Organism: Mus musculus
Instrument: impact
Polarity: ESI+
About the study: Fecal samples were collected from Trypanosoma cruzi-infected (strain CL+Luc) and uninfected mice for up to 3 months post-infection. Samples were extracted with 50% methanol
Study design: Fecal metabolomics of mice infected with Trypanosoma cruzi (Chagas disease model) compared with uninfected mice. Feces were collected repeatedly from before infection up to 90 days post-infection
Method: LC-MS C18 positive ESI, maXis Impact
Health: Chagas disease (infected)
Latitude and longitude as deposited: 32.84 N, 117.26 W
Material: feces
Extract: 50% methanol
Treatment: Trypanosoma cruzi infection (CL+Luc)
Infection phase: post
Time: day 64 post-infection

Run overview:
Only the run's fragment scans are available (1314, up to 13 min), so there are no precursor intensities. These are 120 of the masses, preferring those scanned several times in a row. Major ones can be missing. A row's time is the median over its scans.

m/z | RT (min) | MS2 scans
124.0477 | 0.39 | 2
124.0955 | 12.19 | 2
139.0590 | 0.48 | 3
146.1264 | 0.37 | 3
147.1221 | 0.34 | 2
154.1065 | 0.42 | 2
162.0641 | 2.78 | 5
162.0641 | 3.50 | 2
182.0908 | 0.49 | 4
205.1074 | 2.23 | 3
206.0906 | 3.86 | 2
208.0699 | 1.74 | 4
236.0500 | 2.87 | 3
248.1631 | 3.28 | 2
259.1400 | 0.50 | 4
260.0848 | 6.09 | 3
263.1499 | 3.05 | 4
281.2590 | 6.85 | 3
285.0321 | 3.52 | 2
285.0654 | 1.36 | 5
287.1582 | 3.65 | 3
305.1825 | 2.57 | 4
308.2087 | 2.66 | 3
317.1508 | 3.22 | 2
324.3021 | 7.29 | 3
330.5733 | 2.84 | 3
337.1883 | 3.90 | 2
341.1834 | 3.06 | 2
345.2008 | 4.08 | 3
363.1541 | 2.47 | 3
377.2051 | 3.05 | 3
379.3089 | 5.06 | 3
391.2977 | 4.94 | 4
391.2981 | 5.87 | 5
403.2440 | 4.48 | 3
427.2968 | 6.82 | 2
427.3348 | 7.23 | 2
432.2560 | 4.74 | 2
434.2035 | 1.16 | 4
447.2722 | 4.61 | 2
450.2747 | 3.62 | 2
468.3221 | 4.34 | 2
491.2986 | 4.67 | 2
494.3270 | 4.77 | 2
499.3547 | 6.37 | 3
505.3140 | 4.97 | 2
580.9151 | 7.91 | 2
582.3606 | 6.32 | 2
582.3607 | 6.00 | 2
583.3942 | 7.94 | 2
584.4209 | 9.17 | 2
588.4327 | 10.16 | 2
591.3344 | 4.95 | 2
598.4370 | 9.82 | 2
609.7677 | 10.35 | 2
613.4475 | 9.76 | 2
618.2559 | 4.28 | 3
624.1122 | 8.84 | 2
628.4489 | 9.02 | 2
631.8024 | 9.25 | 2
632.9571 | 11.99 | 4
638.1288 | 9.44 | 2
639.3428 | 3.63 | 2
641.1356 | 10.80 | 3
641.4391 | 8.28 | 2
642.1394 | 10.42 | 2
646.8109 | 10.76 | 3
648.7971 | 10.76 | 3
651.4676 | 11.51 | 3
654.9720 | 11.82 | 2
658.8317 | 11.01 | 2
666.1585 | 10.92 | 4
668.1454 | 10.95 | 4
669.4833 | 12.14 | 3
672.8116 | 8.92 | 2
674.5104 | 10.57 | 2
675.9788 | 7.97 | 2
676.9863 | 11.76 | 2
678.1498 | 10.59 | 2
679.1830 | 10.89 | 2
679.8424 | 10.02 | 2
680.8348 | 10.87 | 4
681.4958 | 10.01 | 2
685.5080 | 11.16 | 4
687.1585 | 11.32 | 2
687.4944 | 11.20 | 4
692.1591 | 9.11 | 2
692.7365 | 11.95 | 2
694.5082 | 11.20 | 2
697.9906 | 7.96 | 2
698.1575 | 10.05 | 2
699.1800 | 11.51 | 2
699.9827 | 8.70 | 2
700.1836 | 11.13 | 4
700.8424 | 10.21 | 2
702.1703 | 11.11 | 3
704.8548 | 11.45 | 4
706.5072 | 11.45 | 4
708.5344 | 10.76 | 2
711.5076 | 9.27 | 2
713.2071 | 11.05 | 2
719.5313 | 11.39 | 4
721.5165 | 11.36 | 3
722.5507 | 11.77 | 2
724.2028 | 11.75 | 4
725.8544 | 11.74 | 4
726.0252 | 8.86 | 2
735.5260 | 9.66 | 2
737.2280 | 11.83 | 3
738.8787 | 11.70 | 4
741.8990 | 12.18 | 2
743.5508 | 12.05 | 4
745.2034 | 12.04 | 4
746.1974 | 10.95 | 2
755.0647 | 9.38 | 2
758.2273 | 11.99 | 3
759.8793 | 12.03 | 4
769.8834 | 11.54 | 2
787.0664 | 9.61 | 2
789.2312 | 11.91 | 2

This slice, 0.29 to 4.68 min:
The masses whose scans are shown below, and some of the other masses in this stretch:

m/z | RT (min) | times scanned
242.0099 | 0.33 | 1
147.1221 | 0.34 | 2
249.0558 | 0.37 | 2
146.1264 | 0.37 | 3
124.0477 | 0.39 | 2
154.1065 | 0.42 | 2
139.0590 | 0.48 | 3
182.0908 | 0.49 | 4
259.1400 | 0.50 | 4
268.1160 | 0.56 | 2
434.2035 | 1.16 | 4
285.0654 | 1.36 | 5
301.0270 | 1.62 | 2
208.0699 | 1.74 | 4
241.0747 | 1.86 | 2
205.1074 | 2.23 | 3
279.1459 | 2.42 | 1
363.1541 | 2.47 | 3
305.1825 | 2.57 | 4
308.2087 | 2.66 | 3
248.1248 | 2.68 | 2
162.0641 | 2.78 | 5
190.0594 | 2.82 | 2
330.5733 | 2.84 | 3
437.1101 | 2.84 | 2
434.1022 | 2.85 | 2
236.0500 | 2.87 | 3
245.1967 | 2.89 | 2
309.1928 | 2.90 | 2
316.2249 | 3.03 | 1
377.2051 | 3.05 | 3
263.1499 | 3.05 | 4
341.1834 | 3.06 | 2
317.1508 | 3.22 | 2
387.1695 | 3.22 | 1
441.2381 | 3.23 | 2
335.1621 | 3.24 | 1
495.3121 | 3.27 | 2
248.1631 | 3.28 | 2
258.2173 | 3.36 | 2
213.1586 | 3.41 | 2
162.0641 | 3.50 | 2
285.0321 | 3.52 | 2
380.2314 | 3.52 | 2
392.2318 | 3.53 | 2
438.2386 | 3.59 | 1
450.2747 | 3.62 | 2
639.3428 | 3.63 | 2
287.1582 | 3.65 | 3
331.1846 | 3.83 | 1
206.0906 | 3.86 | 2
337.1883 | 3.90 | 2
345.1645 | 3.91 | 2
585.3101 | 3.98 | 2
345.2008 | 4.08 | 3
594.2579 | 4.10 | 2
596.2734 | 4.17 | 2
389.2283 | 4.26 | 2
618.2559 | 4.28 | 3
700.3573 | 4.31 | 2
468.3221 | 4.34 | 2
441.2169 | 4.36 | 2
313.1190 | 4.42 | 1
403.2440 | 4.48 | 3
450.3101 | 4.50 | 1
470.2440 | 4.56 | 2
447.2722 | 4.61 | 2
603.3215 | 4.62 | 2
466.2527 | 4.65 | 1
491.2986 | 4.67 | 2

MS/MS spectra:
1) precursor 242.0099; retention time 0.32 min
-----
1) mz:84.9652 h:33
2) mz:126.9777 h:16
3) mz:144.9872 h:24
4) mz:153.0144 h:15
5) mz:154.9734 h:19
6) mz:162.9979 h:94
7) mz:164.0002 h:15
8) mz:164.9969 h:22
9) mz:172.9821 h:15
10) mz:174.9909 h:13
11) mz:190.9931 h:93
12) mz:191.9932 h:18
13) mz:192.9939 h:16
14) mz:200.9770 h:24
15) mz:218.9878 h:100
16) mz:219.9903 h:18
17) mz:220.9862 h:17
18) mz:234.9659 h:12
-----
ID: Reads as inorganic or metal-containing ion.

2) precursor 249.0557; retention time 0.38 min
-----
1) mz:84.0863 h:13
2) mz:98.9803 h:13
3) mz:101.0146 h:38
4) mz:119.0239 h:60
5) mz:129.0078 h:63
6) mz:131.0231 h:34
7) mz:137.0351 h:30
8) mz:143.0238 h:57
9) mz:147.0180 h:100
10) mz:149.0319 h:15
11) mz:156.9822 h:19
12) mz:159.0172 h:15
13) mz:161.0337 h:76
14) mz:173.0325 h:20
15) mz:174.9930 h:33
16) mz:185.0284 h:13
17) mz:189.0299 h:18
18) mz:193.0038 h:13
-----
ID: Ranked ion formulas (unconfirmed): C8H13N2O5S+ 0.22.

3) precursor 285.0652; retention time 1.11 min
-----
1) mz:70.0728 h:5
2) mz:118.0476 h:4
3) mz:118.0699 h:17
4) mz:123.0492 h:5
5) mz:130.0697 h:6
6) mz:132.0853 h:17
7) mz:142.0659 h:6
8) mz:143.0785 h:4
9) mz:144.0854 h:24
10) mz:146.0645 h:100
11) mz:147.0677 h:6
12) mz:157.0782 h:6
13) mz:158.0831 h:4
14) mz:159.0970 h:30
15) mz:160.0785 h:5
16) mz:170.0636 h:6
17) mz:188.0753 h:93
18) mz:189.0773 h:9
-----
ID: Best ion formula, uncertain: C11H14N2O5P+. Some main peaks are unassigned, so the spectrum may be mixed.

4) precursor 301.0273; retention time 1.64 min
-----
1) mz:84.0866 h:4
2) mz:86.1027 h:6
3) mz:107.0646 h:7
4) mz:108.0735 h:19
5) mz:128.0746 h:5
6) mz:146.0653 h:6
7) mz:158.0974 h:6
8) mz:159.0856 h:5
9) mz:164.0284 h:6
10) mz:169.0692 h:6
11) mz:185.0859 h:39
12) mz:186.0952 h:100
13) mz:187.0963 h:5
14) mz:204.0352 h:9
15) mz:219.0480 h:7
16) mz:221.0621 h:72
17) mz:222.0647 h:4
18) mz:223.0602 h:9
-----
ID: Mass differences fit HPO3 to 221.0621.

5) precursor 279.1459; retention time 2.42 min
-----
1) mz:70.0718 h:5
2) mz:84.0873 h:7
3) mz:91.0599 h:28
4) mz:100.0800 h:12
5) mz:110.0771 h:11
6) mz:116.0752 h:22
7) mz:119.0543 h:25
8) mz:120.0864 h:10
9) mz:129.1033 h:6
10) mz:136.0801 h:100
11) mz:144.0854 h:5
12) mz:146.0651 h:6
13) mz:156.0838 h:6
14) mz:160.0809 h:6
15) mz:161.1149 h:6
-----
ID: Best ion formula, uncertain: C12H23O7+. The call may need more than this one scan. Some main peaks are unassigned, so the spectrum may be mixed.

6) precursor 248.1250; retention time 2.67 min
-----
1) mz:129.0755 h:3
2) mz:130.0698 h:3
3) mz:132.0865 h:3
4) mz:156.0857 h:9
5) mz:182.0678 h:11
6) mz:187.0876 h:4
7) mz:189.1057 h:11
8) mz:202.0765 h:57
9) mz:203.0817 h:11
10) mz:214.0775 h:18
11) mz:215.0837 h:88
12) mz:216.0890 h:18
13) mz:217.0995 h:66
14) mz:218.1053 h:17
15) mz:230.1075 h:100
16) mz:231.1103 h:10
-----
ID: Reads as metal adduct ion.

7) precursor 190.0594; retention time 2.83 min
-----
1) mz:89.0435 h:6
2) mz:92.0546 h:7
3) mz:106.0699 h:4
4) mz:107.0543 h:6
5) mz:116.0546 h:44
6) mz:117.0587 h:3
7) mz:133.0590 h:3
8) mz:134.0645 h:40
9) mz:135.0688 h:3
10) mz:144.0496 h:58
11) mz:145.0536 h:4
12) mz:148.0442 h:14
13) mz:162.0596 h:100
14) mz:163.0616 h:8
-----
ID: Probably not a sample metabolite as such: aluminium adduct ion, AlC10H11O2+.

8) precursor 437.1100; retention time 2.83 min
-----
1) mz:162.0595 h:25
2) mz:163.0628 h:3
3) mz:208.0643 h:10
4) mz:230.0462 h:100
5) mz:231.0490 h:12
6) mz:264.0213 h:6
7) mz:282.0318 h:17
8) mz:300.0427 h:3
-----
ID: Unknown.

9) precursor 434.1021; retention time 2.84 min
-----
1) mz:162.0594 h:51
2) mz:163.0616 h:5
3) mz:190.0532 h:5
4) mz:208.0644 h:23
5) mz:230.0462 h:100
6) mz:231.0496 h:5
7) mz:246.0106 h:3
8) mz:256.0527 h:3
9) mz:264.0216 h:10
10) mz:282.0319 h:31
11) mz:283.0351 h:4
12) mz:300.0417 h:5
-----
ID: Ranked ion formulas (unconfirmed): C19H20N3O7S+ 0.13.

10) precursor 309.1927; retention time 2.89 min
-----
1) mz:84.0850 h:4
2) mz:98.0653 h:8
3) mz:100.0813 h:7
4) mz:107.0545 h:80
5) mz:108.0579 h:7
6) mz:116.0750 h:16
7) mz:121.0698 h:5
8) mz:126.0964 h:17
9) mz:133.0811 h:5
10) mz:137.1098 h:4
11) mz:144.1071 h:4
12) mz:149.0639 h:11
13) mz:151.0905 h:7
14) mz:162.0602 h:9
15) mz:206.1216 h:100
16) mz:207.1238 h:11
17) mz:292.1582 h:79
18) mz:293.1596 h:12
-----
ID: Best ion formula, uncertain: C15H25N4O3+. This scan alone may not settle the call. Some main peaks are unassigned, so the spectrum may be mixed.

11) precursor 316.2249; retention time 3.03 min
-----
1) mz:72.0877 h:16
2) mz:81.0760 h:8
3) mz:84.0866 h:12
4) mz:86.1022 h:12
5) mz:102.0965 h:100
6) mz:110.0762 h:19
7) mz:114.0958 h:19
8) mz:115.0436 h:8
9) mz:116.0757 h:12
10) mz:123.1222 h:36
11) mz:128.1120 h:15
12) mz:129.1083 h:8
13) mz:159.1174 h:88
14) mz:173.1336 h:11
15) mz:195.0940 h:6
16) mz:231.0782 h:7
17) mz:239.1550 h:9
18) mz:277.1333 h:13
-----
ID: Best ion formula, uncertain: C15H30N3O4+. This scan alone may not settle the call. Some main peaks are unassigned, so the spectrum may be mixed.

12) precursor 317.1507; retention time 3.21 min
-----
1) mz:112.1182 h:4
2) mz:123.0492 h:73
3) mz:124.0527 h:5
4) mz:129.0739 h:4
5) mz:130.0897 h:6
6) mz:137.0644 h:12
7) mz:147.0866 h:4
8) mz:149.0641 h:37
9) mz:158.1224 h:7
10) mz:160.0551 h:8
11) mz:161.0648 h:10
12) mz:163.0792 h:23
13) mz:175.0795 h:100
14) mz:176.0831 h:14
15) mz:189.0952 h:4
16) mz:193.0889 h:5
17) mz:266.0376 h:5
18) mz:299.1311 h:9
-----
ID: Best ion formula, uncertain: C15H22N2NaO4+. Another ion of the same compound would help confirm this. Some main peaks are unassigned, so the spectrum may be mixed.

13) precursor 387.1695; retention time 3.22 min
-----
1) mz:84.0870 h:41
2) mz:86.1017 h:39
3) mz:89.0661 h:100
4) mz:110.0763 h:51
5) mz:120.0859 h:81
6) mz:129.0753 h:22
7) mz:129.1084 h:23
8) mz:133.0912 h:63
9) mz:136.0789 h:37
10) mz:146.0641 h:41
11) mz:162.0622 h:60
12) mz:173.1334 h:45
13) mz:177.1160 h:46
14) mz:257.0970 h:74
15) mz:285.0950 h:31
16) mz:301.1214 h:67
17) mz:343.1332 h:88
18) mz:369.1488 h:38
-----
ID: No confident match or formula.

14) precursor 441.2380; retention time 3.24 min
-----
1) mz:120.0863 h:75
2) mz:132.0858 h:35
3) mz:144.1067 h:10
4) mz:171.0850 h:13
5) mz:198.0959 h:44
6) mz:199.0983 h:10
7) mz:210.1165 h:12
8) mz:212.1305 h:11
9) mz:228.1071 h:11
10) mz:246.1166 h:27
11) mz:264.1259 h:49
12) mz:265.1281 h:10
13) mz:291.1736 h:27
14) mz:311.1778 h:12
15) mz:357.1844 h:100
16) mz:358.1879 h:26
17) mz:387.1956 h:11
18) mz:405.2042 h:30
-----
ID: Best ion formula, uncertain: C25H33N2O5+. Another ion of the same compound would help confirm this.
Peak assignments:
387.1956 C21H27N2O5+ (C4H6 lost)
311.1778 C19H23N2O2+
264.1259 C14H18NO4+
212.1305 C11H18NO3+

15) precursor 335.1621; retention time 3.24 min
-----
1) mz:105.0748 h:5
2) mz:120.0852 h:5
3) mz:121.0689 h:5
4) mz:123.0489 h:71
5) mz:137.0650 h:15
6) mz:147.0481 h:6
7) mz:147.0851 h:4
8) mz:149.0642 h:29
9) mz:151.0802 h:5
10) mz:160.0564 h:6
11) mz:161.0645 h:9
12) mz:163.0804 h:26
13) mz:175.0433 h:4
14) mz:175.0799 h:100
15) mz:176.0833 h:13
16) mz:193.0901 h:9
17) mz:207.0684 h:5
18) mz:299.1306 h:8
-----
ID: Best ion formula, uncertain: C17H23N2O5+. Another ion of the same compound would help confirm this. Some main peaks are unassigned, so the spectrum may be mixed.

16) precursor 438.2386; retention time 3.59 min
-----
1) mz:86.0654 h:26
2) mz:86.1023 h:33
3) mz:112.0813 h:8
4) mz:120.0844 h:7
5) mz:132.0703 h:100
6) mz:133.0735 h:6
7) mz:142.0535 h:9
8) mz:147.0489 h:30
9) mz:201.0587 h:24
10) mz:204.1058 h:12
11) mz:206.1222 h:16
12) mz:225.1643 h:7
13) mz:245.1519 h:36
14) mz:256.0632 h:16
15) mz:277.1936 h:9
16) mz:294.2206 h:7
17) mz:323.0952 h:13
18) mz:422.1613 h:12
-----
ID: Tentatively Dicoumaroyl Spermidine, O=C(C=Cc1ccc(O)cc1)NCCCCNCCCNC(=O)C=Cc1ccc(O)cc1 (C25H31N3O4, [M+H]+). This scan alone may not settle the call.
Peak assignments:
277.1936 C16H25N2O2+
256.0632 C14H10NO4+
245.1519 C11H21N2O4+
225.1643 C17H21+
Structure candidates for C25H31N3O4 [M+H]+, most likely first:
0.66 Dicoumaroyl Spermidine, O=C(C=Cc1ccc(O)cc1)NCCCCNCCCNC(=O)C=Cc1ccc(O)cc1
0.05 O=C1CC(c2ccc(O)cc2)NCCCN(C(=O)C=Cc2ccc(O)cc2)CCCCN1
0.29 something else

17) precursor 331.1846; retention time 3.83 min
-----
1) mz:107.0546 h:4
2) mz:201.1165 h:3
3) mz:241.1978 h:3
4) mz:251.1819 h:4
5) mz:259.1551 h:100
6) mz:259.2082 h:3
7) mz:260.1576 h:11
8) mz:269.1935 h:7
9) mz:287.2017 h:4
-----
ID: Ranked ion formulas (unconfirmed): C19H27N2OS+ 0.10.

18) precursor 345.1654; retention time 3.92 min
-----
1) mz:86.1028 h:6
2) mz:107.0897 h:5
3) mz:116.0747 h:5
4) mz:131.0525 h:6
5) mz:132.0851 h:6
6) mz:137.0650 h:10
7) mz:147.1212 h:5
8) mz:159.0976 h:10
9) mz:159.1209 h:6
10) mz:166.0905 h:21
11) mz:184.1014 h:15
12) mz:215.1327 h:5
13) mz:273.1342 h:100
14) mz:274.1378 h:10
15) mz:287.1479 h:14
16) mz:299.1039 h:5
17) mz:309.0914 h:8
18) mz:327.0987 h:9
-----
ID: Ranked ion formulas (unconfirmed): C19H25N2O2S+ 0.29.

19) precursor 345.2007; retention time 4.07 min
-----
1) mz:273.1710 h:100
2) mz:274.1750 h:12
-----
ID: Ranked ion formulas (unconfirmed): C20H29N2OS+ 0.47.

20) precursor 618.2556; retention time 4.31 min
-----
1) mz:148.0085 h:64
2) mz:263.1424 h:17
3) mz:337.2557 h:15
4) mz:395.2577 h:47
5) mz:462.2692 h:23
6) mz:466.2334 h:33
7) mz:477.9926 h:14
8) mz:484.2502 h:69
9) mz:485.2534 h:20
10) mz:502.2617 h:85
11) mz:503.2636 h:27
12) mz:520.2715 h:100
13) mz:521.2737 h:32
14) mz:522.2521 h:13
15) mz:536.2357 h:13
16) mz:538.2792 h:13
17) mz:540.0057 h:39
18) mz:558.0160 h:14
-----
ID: Best ion formula, uncertain: C26H46NNaO10PS+.

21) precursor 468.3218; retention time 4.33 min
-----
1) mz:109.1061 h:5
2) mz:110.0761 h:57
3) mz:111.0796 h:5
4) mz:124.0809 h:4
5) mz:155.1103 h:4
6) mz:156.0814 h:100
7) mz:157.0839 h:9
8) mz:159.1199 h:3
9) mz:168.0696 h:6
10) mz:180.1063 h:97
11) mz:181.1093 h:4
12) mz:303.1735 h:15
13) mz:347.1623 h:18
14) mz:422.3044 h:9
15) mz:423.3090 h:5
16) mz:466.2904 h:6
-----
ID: Best ion formula, uncertain: C28H42N3O3+. This scan alone may not settle the call.

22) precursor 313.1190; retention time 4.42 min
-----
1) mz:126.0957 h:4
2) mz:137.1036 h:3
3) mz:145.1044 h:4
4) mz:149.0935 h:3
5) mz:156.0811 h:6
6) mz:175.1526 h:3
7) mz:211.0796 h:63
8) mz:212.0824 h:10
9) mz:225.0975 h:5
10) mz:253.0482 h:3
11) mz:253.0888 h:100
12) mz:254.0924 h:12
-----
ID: Ranked ion formulas (unconfirmed): C9H21N4O6S+ 0.09.

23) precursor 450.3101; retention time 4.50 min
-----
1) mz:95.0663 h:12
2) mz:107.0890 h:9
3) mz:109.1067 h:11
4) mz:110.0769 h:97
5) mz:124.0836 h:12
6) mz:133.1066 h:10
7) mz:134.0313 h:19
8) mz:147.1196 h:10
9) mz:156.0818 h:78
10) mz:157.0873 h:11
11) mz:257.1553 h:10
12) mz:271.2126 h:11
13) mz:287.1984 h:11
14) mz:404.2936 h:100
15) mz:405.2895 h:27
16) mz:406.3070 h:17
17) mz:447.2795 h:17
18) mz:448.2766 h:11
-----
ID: Mass differences fit CH3NO to 405.2895. Low-mass fragments fit 156.0818 C11H10N+.

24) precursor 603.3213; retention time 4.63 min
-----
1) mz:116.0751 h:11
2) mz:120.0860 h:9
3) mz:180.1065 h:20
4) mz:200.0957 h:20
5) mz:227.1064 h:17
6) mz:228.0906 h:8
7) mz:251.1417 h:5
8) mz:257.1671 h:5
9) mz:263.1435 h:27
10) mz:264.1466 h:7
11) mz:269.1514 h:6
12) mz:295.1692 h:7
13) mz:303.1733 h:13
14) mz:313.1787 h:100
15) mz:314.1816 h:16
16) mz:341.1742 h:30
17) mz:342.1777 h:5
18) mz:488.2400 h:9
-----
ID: C34H43N4O6+; most likely C34H42N4O6 as [M+H]+. No structure assigned. This scan alone may not settle the call.
Peak assignments:
488.2400 C32H30N3O2+
313.1787 C15H25N2O5+
269.1514 C13H21N2O4+
263.1435 C19H19O+
257.1671 C16H21N2O+
251.1417 C13H19N2O3+

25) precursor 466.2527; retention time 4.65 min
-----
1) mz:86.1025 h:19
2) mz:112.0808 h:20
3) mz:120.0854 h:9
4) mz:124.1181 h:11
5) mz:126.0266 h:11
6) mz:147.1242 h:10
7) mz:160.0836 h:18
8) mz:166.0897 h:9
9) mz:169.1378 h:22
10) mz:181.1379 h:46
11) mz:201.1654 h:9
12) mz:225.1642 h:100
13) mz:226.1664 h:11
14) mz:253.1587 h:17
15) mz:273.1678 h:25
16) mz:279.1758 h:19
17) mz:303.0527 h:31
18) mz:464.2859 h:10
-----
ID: Low-mass fragments fit 147.1242 C5H15N4O+.

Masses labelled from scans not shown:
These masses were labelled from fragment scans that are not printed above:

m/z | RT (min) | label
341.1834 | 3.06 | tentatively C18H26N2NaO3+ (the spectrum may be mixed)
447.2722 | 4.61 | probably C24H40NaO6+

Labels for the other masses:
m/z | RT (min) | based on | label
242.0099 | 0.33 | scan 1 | probably an inorganic or metal-containing ion
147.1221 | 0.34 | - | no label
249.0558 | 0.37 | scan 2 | no label
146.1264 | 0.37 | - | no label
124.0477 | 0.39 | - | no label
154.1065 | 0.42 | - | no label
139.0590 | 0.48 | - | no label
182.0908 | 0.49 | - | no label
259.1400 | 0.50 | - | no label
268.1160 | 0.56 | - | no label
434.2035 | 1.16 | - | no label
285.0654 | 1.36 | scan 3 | tentatively C11H14N2O5P+ (the spectrum may be mixed)
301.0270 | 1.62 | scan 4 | no label
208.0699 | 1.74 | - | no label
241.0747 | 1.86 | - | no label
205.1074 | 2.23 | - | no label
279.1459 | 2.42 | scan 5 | tentatively C12H23O7+ (the spectrum may be mixed)
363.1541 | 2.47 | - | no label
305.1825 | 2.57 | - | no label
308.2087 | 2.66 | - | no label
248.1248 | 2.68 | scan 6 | probably a metal adduct ion
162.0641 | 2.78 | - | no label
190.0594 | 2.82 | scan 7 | probably an aluminium adduct ion
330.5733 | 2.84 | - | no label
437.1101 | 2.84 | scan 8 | no label
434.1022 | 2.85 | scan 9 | no label
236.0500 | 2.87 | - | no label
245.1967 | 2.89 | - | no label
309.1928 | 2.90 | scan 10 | tentatively C15H25N4O3+ (the spectrum may be mixed)
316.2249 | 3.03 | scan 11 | tentatively C15H30N3O4+ (the spectrum may be mixed)
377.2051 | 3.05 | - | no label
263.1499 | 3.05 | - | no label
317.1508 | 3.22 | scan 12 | tentatively C15H22N2NaO4+ (the spectrum may be mixed)
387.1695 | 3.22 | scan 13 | no label
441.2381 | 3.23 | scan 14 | tentatively C25H33N2O5+
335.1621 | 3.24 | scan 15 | tentatively C17H23N2O5+ (the spectrum may be mixed)
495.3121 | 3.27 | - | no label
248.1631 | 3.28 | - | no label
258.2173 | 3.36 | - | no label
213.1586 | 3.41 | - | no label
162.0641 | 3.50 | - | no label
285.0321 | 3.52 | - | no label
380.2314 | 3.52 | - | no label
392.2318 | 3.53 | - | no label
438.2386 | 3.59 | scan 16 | tentatively Dicoumaroyl Spermidine, C25H31N3O4 [M+H]+
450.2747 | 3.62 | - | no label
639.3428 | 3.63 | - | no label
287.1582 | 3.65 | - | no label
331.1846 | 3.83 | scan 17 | no label
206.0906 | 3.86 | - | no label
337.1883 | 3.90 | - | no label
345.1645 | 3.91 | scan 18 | no label
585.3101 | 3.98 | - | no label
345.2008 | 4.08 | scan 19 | no label
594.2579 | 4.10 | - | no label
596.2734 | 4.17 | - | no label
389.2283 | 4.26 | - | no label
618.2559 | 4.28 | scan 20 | tentatively C26H46NNaO10PS+
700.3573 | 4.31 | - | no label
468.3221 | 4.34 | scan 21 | tentatively C28H42N3O3+
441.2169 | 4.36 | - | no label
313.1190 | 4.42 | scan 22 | no label
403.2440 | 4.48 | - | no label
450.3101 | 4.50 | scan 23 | no label
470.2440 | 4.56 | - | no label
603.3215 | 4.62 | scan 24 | probably C34H42N4O6 [M+H]+
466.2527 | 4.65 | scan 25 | no label
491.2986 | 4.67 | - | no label